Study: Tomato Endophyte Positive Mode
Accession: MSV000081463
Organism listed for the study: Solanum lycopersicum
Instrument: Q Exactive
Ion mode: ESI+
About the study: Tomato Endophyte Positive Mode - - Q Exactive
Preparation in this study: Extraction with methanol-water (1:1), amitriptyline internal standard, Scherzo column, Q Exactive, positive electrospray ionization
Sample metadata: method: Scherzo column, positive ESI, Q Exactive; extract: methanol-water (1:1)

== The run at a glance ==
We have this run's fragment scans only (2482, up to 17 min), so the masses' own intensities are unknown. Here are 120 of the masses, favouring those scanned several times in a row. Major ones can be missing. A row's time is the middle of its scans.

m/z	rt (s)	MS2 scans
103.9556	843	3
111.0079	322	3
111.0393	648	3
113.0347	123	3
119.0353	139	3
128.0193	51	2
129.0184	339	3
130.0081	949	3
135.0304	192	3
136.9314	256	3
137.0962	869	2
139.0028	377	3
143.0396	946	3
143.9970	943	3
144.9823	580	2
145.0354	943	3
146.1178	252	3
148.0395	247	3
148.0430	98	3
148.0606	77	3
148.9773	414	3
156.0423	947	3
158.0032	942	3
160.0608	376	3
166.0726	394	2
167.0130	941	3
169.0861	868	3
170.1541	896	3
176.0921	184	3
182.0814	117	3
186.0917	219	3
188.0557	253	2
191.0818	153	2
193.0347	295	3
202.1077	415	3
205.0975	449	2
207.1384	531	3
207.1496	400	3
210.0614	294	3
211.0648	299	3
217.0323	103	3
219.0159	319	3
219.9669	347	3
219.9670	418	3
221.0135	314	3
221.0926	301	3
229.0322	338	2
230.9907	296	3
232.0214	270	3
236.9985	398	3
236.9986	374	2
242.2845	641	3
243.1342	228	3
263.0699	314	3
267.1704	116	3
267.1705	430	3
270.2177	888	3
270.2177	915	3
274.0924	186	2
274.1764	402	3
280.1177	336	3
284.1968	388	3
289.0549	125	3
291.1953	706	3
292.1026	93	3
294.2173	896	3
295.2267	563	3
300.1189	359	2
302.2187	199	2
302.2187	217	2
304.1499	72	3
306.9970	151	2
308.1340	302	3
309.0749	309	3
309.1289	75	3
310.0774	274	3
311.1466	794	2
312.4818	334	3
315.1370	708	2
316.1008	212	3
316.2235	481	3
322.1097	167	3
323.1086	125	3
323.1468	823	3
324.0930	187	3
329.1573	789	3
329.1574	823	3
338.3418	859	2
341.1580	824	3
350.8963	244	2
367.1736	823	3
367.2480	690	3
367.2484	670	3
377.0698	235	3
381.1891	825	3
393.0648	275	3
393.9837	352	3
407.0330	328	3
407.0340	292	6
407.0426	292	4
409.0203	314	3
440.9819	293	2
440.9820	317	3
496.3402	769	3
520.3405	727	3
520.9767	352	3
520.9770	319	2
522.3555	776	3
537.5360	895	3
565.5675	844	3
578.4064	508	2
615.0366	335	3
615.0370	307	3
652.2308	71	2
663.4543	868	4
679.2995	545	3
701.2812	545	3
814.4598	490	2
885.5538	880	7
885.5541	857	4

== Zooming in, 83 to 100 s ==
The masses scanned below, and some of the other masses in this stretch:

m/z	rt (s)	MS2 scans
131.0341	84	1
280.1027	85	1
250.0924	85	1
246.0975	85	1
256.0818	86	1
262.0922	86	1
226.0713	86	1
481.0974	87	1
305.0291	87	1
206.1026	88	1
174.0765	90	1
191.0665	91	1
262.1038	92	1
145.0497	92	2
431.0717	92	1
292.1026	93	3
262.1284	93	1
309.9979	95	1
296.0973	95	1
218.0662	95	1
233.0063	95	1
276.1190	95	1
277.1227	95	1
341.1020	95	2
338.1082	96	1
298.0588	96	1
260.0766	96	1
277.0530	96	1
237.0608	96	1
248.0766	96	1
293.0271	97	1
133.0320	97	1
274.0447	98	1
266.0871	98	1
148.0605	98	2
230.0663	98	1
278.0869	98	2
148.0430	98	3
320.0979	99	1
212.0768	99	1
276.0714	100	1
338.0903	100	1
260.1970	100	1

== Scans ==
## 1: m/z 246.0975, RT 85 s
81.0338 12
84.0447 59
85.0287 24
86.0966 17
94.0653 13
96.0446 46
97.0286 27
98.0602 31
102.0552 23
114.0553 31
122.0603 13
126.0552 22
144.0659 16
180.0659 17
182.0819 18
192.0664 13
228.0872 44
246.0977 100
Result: The ion is C10H16NO6+.
Assigned peaks: 246.0977 C10H16NO6+ precursor; 228.0872 C10H14NO5+ (loss of H2O); 192.0664 C10H10NO3+ (loss of 3 H2O); 182.0819 C9H12NO3+ (loss of CH2O2 + H2O); 180.0659 C9H10NO3+; 144.0659 C6H10NO3+; 126.0552 C6H8NO2+; 122.0603 C7H8NO+; 114.0553 C5H8NO2+; 102.0552 C4H8NO2+; 98.0602 C5H8NO+; 97.0286 C5H5O2+; 96.0446 C5H6NO+; 94.0653 C6H8N+; 86.0966 C5H12N+; 85.0287 C4H5O2+; 84.0447 C4H6NO+; 81.0338 C5H5O+

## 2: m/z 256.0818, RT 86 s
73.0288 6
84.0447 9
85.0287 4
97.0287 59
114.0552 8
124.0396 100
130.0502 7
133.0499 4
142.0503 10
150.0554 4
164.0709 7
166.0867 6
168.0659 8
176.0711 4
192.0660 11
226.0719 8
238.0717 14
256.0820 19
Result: The ion is C11H14NO6+.
Assigned peaks: 256.0820 C11H14NO6+ precursor; 238.0717 C11H12NO5+ (loss of H2O); 226.0719 C10H12NO5+ (loss of CH2O); 192.0660 C10H10NO3+ (loss of CH2O2 + H2O); 168.0659 C8H10NO3+ (loss of C3H4O3); 166.0867 C9H12NO2+ (loss of C2H2O4); 164.0709 C9H10NO2+ (loss of C2H4O4); 150.0554 C8H8NO2+; 142.0503 C6H8NO3+; 130.0502 C5H8NO3+; 124.0396 C6H6NO2+; 114.0552 C5H8NO2+; 97.0287 C5H5O2+; 84.0447 C4H6NO+; 73.0288 C3H5O2+

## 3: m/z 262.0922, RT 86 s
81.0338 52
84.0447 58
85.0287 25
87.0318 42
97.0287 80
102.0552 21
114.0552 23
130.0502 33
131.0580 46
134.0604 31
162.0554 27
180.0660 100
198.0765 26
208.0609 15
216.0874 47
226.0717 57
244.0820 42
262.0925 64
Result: The ion is C10H16NO7+.
Assigned peaks: 262.0925 C10H16NO7+ precursor; 244.0820 C10H14NO6+ (loss of H2O); 226.0717 C10H12NO5+ (loss of 2 H2O); 216.0874 C9H14NO5+ (loss of CH2O2); 208.0609 C10H10NO4+ (loss of 3 H2O); 198.0765 C9H12NO4+ (loss of CH2O2 + H2O); 180.0660 C9H10NO3+; 162.0554 C9H8NO2+; 134.0604 C8H8NO+; 130.0502 C5H8NO3+; 114.0552 C5H8NO2+; 102.0552 C4H8NO2+; 97.0287 C5H5O2+; 85.0287 C4H5O2+; 84.0447 C4H6NO+; 81.0338 C5H5O+

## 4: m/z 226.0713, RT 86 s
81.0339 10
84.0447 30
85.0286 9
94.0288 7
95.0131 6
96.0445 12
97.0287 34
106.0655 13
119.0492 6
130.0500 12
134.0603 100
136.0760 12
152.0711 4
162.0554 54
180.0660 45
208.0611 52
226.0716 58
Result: The ion is C10H12NO5+. Likely class: Carboxylic acids and derivatives.
Assigned peaks: 226.0716 C10H12NO5+ precursor; 208.0611 C10H10NO4+ (loss of H2O); 180.0660 C9H10NO3+ (loss of CH2O2); 162.0554 C9H8NO2+ (loss of CH2O2 + H2O); 136.0760 C8H10NO+ (loss of C2H2O4); 134.0603 C8H8NO+ (loss of C2H4O4); 130.0500 C5H8NO3+ (loss of C5H4O2); 119.0492 C8H7O+; 106.0655 C7H8N+; 97.0287 C5H5O2+; 96.0445 C5H6NO+; 95.0131 C5H3O2+; 94.0288 C5H4NO+; 85.0286 C4H5O2+; 84.0447 C4H6NO+; 81.0339 C5H5O+

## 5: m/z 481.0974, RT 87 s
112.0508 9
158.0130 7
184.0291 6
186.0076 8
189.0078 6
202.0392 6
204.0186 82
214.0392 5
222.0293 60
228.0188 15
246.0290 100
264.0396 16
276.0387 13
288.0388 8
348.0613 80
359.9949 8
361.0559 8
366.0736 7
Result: Formula candidates: C15H22N4O12P+ 0.18.

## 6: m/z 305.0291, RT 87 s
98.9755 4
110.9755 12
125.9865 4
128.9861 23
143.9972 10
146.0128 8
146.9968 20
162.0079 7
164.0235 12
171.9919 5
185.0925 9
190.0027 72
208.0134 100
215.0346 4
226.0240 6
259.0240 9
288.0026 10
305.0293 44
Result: Likely metal adduct ion.

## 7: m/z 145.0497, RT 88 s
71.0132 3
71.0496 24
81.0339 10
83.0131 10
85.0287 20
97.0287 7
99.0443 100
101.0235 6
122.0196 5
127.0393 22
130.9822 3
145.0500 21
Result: The ion is C6H9O4+.
Assigned peaks: 145.0500 C6H9O4+ precursor; 127.0393 C6H7O3+ (loss of H2O); 101.0235 C4H5O3+ (loss of C2H4O); 99.0443 C5H7O2+ (loss of CH2O2); 97.0287 C5H5O2+ (loss of CH4O2); 85.0287 C4H5O2+ (loss of C2H4O2); 83.0131 C4H3O2+ (loss of C2H6O2); 81.0339 C5H5O+ (loss of CH2O2 + H2O); 71.0496 C4H7O+ (loss of C2H2O3)

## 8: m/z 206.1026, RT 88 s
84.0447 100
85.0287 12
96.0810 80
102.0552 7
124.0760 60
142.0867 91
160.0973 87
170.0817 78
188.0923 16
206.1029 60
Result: Ion C8H16NO5+, likely [M+H]+ of C8H15NO5; structure open. Likely class: Carboxylic acids and derivatives.
Assigned peaks: 206.1029 C8H16NO5+ precursor; 188.0923 C8H14NO4+ (loss of H2O); 170.0817 C8H12NO3+ (loss of 2 H2O); 160.0973 C7H14NO3+ (loss of CH2O2); 142.0867 C7H12NO2+ (loss of CH2O2 + H2O); 124.0760 C7H10NO+; 102.0552 C4H8NO2+; 96.0810 C6H10N+; 85.0287 C4H5O2+; 84.0447 C4H6NO+

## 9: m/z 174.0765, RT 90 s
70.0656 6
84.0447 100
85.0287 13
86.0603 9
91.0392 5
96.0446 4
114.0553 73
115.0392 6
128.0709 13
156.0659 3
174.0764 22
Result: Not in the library, but it fragments like N-acetyl-dl-glutamic acid (CC(=O)NC(CCC(=O)O)C(=O)O) offset by -15.9949 = -O. That gives C7H11NO4 ([M+H]+). The link is tentative.
Assigned peaks: 174.0764 C7H12NO4+ precursor; 156.0659 C7H10NO3+ (loss of H2O); 128.0709 C6H10NO2+ (loss of CH2O2); 114.0553 C5H8NO2+ (loss of C2H4O2); 86.0603 C4H8NO+ (loss of C3H4O3); 84.0447 C4H6NO+ (loss of C3H6O3); 70.0656 C4H8N+

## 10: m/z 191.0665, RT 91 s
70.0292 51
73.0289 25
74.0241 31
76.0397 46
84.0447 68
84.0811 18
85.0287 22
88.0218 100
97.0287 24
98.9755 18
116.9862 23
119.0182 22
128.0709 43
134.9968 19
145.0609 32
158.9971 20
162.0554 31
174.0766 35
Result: Ion C6H11N2O5+, likely [M+H]+ of C6H10N2O5; structure open. Some main peaks are unassigned, so the spectrum may be mixed.

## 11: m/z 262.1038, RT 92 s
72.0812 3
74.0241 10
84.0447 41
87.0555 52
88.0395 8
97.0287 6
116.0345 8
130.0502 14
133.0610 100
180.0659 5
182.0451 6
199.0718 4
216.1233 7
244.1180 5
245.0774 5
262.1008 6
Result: Tentatively gamma-Glutamylasparagine, NC(=O)CC(NC(=O)CCC(N)C(=O)O)C(=O)O (C9H15N3O6, [M+H]+). Likely class: Carboxylic acids and derivatives.
Assigned peaks: 262.1008 C9H16N3O6+ precursor; 245.0774 C9H13N2O6+ (loss of NH3); 182.0451 C8H8NO4+; 133.0610 C4H9N2O3+; 130.0502 C5H8NO3+; 116.0345 C4H6NO3+; 97.0287 C5H5O2+; 88.0395 C3H6NO2+; 87.0555 C3H7N2O+; 84.0447 C4H6NO+; 74.0241 C2H4NO2+
Chance of each structure for C9H15N3O6 [M+H]+: gamma-Glutamylasparagine, NC(=O)CC(NC(=O)CCC(N)C(=O)O)C(=O)O: 61%; glu-asn, NC(=O)CC(NC(=O)C(N)CCC(=O)O)C(=O)O: 4%; something else: 35%

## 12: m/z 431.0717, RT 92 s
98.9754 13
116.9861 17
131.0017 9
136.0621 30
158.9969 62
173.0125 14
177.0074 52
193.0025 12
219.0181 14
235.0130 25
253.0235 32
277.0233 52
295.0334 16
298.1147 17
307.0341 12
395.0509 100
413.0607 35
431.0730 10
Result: Mass differences fit H2O to 413.0607, 2 H2O to 395.0509. By mass alone: 136.0621 C5H6N5+. Often a marker: 136.0621 (protonated adenine); isomers are possible.

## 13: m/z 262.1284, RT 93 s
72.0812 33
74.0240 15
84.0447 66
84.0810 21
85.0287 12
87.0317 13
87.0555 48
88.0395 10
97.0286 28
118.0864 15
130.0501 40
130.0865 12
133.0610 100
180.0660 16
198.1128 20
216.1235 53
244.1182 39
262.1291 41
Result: Ion C11H20NO6+, likely [M+H]+ of C11H19NO6; structure open. A better scan would help confirm this.
Assigned peaks: 262.1291 C11H20NO6+ precursor; 244.1182 C11H18NO5+ (loss of H2O); 216.1235 C10H18NO4+ (loss of CH2O2); 198.1128 C10H16NO3+ (loss of CH2O2 + H2O); 180.0660 C9H10NO3+; 130.0865 C6H12NO2+; 130.0501 C5H8NO3+; 118.0864 C5H12NO2+; 97.0286 C5H5O2+; 88.0395 C3H6NO2+; 85.0287 C4H5O2+; 84.0810 C5H10N+; 84.0447 C4H6NO+; 74.0240 C2H4NO2+; 72.0812 C4H10N+

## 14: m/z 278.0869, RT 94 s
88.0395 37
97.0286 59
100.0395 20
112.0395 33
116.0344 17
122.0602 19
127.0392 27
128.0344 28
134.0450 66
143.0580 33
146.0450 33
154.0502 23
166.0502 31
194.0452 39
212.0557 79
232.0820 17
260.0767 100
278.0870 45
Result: The ion is C10H16NO8+. Likely class: Carboxylic acids and derivatives.
Assigned peaks: 278.0870 C10H16NO8+ precursor; 260.0767 C10H14NO7+ (loss of H2O); 232.0820 C9H14NO6+ (loss of CH2O2); 212.0557 C9H10NO5+; 194.0452 C9H8NO4+; 166.0502 C8H8NO3+; 154.0502 C7H8NO3+; 146.0450 C5H8NO4+; 134.0450 C4H8NO4+; 128.0344 C5H6NO3+; 127.0392 C6H7O3+; 122.0602 C7H8NO+; 116.0344 C4H6NO3+; 112.0395 C5H6NO2+; 100.0395 C4H6NO2+; 97.0286 C5H5O2+; 88.0395 C3H6NO2+

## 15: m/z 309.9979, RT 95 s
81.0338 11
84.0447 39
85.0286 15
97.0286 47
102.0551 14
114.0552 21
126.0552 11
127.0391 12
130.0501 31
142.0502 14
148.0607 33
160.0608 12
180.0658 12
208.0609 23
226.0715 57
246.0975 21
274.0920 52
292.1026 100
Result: By mass alone: 142.0502 C6H8NO3+, 130.0501 C5H8NO3+, 127.0391 C6H7O3+, 126.0552 C6H8NO2+, 114.0552 C5H8NO2+, 102.0551 C4H8NO2+, 97.0286 C5H5O2+, 85.0286 C4H5O2+, 84.0447 C4H6NO+, 81.0338 C5H5O+. Often a marker: 84.0447 (glutamate or glutamine fragment); isomers are possible.

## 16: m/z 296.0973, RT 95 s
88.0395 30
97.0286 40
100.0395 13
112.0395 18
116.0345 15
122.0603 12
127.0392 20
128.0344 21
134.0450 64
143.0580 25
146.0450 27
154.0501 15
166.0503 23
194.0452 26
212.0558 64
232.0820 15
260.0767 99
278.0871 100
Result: Ion C10H18NO9+, likely [M+H]+ of C10H17NO9; structure open. Likely class: Carboxylic acids and derivatives.
Assigned peaks: 278.0871 C10H16NO8+ (loss of H2O); 260.0767 C10H14NO7+ (loss of 2 H2O); 232.0820 C9H14NO6+ (loss of CH2O2 + H2O); 212.0558 C9H10NO5+; 194.0452 C9H8NO4+; 166.0503 C8H8NO3+; 154.0501 C7H8NO3+; 146.0450 C5H8NO4+; 134.0450 C4H8NO4+; 128.0344 C5H6NO3+; 127.0392 C6H7O3+; 122.0603 C7H8NO+; 116.0345 C4H6NO3+; 112.0395 C5H6NO2+; 100.0395 C4H6NO2+; 97.0286 C5H5O2+; 88.0395 C3H6NO2+
Chance of each structure for C10H17NO9 [M+H]+: O=C(O)CC(NCC(=O)C(O)C(O)C(O)CO)C(=O)O: 27%; O=C(O)CC(NCC1(O)OC(CO)C(O)C1O)C(=O)O: 6%; something else: 67%

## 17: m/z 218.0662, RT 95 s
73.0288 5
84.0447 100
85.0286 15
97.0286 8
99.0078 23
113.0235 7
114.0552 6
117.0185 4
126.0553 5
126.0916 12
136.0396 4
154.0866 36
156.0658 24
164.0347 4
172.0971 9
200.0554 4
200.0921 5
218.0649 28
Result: The ion is C8H12NO6+.
Assigned peaks: 218.0649 C8H12NO6+ precursor; 200.0554 C8H10NO5+ (loss of H2O); 164.0347 C8H6NO3+ (loss of 3 H2O); 156.0658 C7H10NO3+ (loss of CH2O3); 136.0396 C7H6NO2+; 126.0553 C6H8NO2+ (loss of C2H4O4); 117.0185 C4H5O4+; 114.0552 C5H8NO2+; 113.0235 C5H5O3+; 99.0078 C4H3O3+; 97.0286 C5H5O2+; 85.0286 C4H5O2+; 84.0447 C4H6NO+; 73.0288 C3H5O2+
Chance of each structure: CC1=NC2C(O1)OC(C(=O)O)C(O)C2O as [M+H]+: 9%; C#CNC1OC(C(=O)O)C(O)C(O)C1O as [M+H]+ (in silico): 6%; N-acetyl-3,4,5,6-tetrahydroxyoxane-2-carboxamide, CC(=O)NC(=O)C1OC(O)C(O)C(O)C1O as [M+H-H2O]+: 3%; something else: 82%

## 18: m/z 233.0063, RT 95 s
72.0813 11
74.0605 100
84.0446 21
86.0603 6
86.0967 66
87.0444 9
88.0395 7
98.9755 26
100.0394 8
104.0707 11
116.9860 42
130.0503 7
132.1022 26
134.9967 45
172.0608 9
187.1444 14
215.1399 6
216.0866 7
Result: By mass alone: 100.0394 C4H6NO2+, 88.0395 C3H6NO2+, 84.0446 C4H6NO+. Often a marker: 84.0446 (glutamate or glutamine fragment); isomers are possible.

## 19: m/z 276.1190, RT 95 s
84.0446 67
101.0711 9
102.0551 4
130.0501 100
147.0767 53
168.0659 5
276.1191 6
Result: C10H17N3O6, seen as [M+H]+. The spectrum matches gamma-Glutamylglutamine, NC(=O)CCC(NC(=O)CCC(N)C(=O)O)C(=O)O (MSI level 2). Ambiguous: Glu-Gln (NC(=O)CCC(NC(=O)C(N)CCC(=O)O)C(=O)O) fits too. Compound class: Organic acids and derivatives / Carboxylic acids and derivatives.
Assigned peaks: 276.1191 C10H18N3O6+ precursor; 168.0659 C8H10NO3+; 147.0767 C5H11N2O3+; 130.0501 C5H8NO3+; 102.0551 C4H8NO2+; 101.0711 C4H9N2O+; 84.0446 C4H6NO+

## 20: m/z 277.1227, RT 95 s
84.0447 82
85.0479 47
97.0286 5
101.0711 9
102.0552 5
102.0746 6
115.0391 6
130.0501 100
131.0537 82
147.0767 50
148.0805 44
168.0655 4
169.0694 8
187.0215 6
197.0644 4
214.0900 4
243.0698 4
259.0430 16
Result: [M+H]+ of C10H17N3O6; probably gamma-Glutamylglutamine, NC(=O)CCC(NC(=O)CCC(N)C(=O)O)C(=O)O or a near isomer. Likely class: Carboxylic acids and derivatives. What was isolated is the M+1 isotope of that ion.

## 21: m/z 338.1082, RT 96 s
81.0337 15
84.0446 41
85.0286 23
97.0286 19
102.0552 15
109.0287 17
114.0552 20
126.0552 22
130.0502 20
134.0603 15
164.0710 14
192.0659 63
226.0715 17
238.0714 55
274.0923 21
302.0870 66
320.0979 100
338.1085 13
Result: Ion C12H20NO10+, likely [M+H]+ of C12H19NO10; structure open.
Assigned peaks: 338.1085 C12H20NO10+ precursor; 320.0979 C12H18NO9+ (loss of H2O); 302.0870 C12H16NO8+ (loss of 2 H2O); 274.0923 C11H16NO7+ (loss of CH2O2 + H2O); 238.0714 C11H12NO5+; 226.0715 C10H12NO5+; 192.0659 C10H10NO3+; 164.0710 C9H10NO2+; 134.0603 C8H8NO+; 130.0502 C5H8NO3+; 126.0552 C6H8NO2+; 114.0552 C5H8NO2+; 109.0287 C6H5O2+; 102.0552 C4H8NO2+; 97.0286 C5H5O2+; 85.0286 C4H5O2+; 84.0446 C4H6NO+; 81.0337 C5H5O+

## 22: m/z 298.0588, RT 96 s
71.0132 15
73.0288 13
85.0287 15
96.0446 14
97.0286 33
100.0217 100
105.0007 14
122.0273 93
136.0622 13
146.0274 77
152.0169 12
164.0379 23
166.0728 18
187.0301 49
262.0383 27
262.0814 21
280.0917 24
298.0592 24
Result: Best ion formula, uncertain: C9H16NO8S+.
Assigned peaks: 298.0592 C9H16NO8S+ precursor; 262.0383 C9H12NO6S+ (loss of 2 H2O); 187.0301 C7H9NO3S+•; 164.0379 C5H10NO3S+; 152.0169 C7H6NOS+; 146.0274 C5H8NO2S+; 122.0273 C3H8NO2S+; 105.0007 C3H5O2S+; 100.0217 C4H6NS+; 97.0286 C5H5O2+; 96.0446 C5H6NO+; 85.0287 C4H5O2+; 73.0288 C3H5O2+; 71.0132 C3H3O2+
Chance of each structure for C9H15NO8S [M+H]+: O=C(O)C(CS)NC1OC(C(=O)O)C(O)C(O)C1O (in silico): 8%; O=C(O)C(CS)NC(=O)C1OC(O)C(O)C(O)C1O (in silico): 3%; something else: 89%

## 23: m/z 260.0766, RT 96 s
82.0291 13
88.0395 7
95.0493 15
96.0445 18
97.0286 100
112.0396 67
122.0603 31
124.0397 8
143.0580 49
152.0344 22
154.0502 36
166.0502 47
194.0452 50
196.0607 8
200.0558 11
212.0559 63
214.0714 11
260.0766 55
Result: Elutes with scan 16, and together they fit one molecule, C10H17NO9, as [M+H]+ there and [M+H-2H2O]+ here. The ion is then C10H14NO7+.
Assigned peaks: 260.0766 C10H14NO7+ precursor; 214.0714 C9H12NO5+ (loss of CH2O2); 212.0559 C9H10NO5+ (loss of CH4O2); 200.0558 C8H10NO5+ (loss of C2H4O2); 196.0607 C9H10NO4+ (loss of CH2O2 + H2O); 194.0452 C9H8NO4+; 166.0502 C8H8NO3+ (loss of C2H6O4); 154.0502 C7H8NO3+; 152.0344 C7H6NO3+; 124.0397 C6H6NO2+; 122.0603 C7H8NO+; 112.0396 C5H6NO2+; 97.0286 C5H5O2+; 96.0445 C5H6NO+; 95.0493 C6H7O+; 88.0395 C3H6NO2+; 82.0291 C4H4NO+

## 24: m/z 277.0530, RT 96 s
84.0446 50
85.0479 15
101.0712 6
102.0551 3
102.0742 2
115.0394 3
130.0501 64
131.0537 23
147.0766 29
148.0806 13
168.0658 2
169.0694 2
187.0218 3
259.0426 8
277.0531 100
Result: The ion is C8H14NaO9+. A better scan would help confirm this.

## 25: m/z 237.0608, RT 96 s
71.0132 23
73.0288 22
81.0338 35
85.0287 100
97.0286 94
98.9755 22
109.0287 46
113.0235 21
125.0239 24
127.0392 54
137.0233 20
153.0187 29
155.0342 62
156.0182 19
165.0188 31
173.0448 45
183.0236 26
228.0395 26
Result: Best formula C8H12O8 as [M+H]+; not identified further.
Assigned peaks: 173.0448 C7H9O5+ (loss of CH2O2 + H2O); 165.0188 C8H5O4+; 155.0342 C7H7O4+; 153.0187 C7H5O4+; 137.0233 C7H5O3+; 127.0392 C6H7O3+; 125.0239 C6H5O3+; 113.0235 C5H5O3+; 109.0287 C6H5O2+; 97.0286 C5H5O2+; 85.0287 C4H5O2+; 81.0338 C5H5O+; 73.0288 C3H5O2+; 71.0132 C3H3O2+

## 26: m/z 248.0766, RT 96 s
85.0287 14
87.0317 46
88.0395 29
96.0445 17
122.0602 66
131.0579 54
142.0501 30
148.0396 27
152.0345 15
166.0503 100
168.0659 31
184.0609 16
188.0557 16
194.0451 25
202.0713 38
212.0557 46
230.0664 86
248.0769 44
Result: The ion is C9H14NO7+.
Assigned peaks: 248.0769 C9H14NO7+ precursor; 230.0664 C9H12NO6+ (loss of H2O); 212.0557 C9H10NO5+ (loss of 2 H2O); 202.0713 C8H12NO5+ (loss of CH2O2); 194.0451 C9H8NO4+ (loss of 3 H2O); 188.0557 C7H10NO5+ (loss of C2H4O2); 184.0609 C8H10NO4+ (loss of CH2O2 + H2O); 168.0659 C8H10NO3+ (loss of CH4O4); 166.0503 C8H8NO3+; 152.0345 C7H6NO3+; 148.0396 C8H6NO2+; 142.0501 C6H8NO3+; 122.0602 C7H8NO+; 96.0445 C5H6NO+; 88.0395 C3H6NO2+; 85.0287 C4H5O2+

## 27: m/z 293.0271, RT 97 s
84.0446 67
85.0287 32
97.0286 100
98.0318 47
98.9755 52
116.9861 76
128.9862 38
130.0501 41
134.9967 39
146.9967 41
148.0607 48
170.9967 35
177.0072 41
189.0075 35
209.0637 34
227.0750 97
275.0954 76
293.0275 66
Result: Best ion formula, uncertain: C8H14KO9+. Another ion of the same compound would help confirm this. Some main peaks are unassigned, so the spectrum may be mixed.

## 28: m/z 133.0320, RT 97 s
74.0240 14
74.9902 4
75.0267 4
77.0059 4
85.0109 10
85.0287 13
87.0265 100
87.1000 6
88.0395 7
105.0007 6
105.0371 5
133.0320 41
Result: Ion C5H9O2S+, likely [M+H]+ of C5H8O2S; structure open.
Assigned peaks: 133.0320 C5H9O2S+ precursor; 105.0371 C4H9OS+ (loss of CO); 105.0007 C3H5O2S+ (loss of C2H4); 87.0265 C4H7S+ (loss of CH2O2); 85.0287 C4H5O2+ (loss of CH4S); 85.0109 C4H5S+ (loss of CH4O2)
Chance of each structure for C5H8O2S [M+H]+: 3-methylsulfanyloxolan-2-one, CSC1CCOC1=O: 31%; something else: 69%

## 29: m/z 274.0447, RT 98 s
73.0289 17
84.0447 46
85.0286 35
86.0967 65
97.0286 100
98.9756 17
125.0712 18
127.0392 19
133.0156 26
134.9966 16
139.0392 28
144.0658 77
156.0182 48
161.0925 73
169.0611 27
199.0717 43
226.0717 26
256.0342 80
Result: Reads as calcium adduct ion (CaC6H15N2O6Na+).

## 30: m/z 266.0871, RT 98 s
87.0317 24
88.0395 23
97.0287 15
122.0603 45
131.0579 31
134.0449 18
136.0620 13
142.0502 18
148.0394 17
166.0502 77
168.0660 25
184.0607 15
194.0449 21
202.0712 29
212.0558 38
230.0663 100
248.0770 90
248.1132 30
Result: Ion C9H16NO8+, likely [M+H]+ of C9H15NO8; structure open.
Assigned peaks: 248.0770 C9H14NO7+ (loss of H2O); 230.0663 C9H12NO6+ (loss of 2 H2O); 212.0558 C9H10NO5+ (loss of 3 H2O); 202.0712 C8H12NO5+ (loss of CH2O2 + H2O); 194.0449 C9H8NO4+; 184.0607 C8H10NO4+; 168.0660 C8H10NO3+; 166.0502 C8H8NO3+; 148.0394 C8H6NO2+; 142.0502 C6H8NO3+; 134.0449 C4H8NO4+; 122.0603 C7H8NO+; 97.0287 C5H5O2+; 88.0395 C3H6NO2+
Chance of each structure for C9H15NO8 [M+H]+: O=C(O)CC(NCC(=O)C(O)C(O)CO)C(=O)O (in silico): 14%; O=C(O)CC(NCC1(O)OCC(O)C1O)C(=O)O (in silico): 3%; something else: 83%

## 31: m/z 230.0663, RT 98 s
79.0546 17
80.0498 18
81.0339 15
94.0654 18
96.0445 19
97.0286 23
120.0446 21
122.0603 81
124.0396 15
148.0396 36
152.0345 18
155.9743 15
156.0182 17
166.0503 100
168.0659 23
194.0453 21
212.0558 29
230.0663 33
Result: Appears at about the same time as scan 30, and the two masses fit one molecule, C9H15NO8, as [M+H]+ there and [M+H-2H2O]+ here. So this ion is probably C9H12NO6+.
Assigned peaks: 230.0663 C9H12NO6+ precursor; 212.0558 C9H10NO5+ (loss of H2O); 194.0453 C9H8NO4+ (loss of 2 H2O); 168.0659 C8H10NO3+ (loss of CH2O3); 166.0503 C8H8NO3+ (loss of CH2O2 + H2O); 152.0345 C7H6NO3+ (loss of C2H6O3); 148.0396 C8H6NO2+; 124.0396 C6H6NO2+; 122.0603 C7H8NO+; 120.0446 C7H6NO+; 97.0286 C5H5O2+; 96.0445 C5H6NO+; 94.0654 C6H8N+; 81.0339 C5H5O+; 80.0498 C5H6N+; 79.0546 C6H7+

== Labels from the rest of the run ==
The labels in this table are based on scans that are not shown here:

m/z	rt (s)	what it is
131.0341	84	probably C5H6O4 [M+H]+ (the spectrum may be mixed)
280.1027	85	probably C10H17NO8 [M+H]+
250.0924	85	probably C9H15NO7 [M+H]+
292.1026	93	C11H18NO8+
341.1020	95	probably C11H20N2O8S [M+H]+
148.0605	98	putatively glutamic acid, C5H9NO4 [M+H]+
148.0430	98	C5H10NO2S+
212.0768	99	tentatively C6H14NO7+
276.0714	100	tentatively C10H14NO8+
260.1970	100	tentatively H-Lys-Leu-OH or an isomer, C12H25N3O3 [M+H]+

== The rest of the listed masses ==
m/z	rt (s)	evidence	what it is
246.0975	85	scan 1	C10H16NO6+
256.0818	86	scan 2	C11H14NO6+
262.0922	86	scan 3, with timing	probably [M+H-H2O]+ of the molecule that gives 280.1027 (C10H17NO8)
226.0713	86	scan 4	C10H12NO5+
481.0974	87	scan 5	unlabelled
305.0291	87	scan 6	probably a metal adduct ion
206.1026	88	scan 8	probably C8H15NO5 [M+H]+
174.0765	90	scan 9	probably C7H11NO4 [M+H]+
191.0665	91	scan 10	probably C6H10N2O5 [M+H]+ (the spectrum may be mixed)
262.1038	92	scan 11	tentatively gamma-Glutamylasparagine, C9H15N3O6 [M+H]+
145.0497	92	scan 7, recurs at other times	C6H9O4+ (perhaps background, or a peak's tail)
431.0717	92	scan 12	unlabelled
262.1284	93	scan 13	probably C11H19NO6 [M+H]+
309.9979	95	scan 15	unlabelled
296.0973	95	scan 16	probably C10H17NO9 [M+H]+
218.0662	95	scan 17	C8H12NO6+
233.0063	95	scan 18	unlabelled
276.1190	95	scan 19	putatively gamma-Glutamylglutamine or an isomer, C10H17N3O6 [M+H]+
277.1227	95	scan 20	perhaps an isotope peak of C10H18N3O6+
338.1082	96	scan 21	probably C12H19NO10 [M+H]+
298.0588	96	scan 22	tentatively C9H16NO8S+
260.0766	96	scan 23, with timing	probably [M+H-2H2O]+ of the molecule that gives 296.0973 (C10H17NO9)
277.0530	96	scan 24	probably C8H14NaO9+
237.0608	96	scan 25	probably C8H12O8 [M+H]+
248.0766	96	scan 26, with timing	probably [M+H-H2O]+ of the molecule that gives 266.0871 (C9H15NO8)
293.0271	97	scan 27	tentatively C8H14KO9+ (the spectrum may be mixed)
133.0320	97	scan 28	probably C5H8O2S [M+H]+
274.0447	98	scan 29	probably a calcium adduct ion
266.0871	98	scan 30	probably C9H15NO8 [M+H]+
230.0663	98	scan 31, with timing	probably [M+H-2H2O]+ of the molecule that gives 266.0871 (C9H15NO8)
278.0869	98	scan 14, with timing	probably [M+H-H2O]+ of the molecule that gives 296.0973 (C10H17NO9)
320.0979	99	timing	probably [M+H-H2O]+ of the molecule that gives 338.1082 (C12H19NO10)
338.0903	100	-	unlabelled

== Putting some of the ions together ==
- At 85 s, 2 masses probably come from one molecule, C10H17NO8: 280.1027 [M+H]+ and 262.0922 [M+H-H2O]+.
- At 95 s, 3 masses probably come from one molecule, C10H17NO9: 296.0973 [M+H]+, 278.0869 [M+H-H2O]+ and 260.0766 [M+H-2H2O]+.
- At 96 s, 2 masses probably come from one molecule, C12H19NO10: 338.1082 [M+H]+ and 320.0979 [M+H-H2O]+.
- At 98 s, 3 masses probably come from one molecule, C9H15NO8: 266.0871 [M+H]+, 248.0766 [M+H-H2O]+ and 230.0663 [M+H-2H2O]+.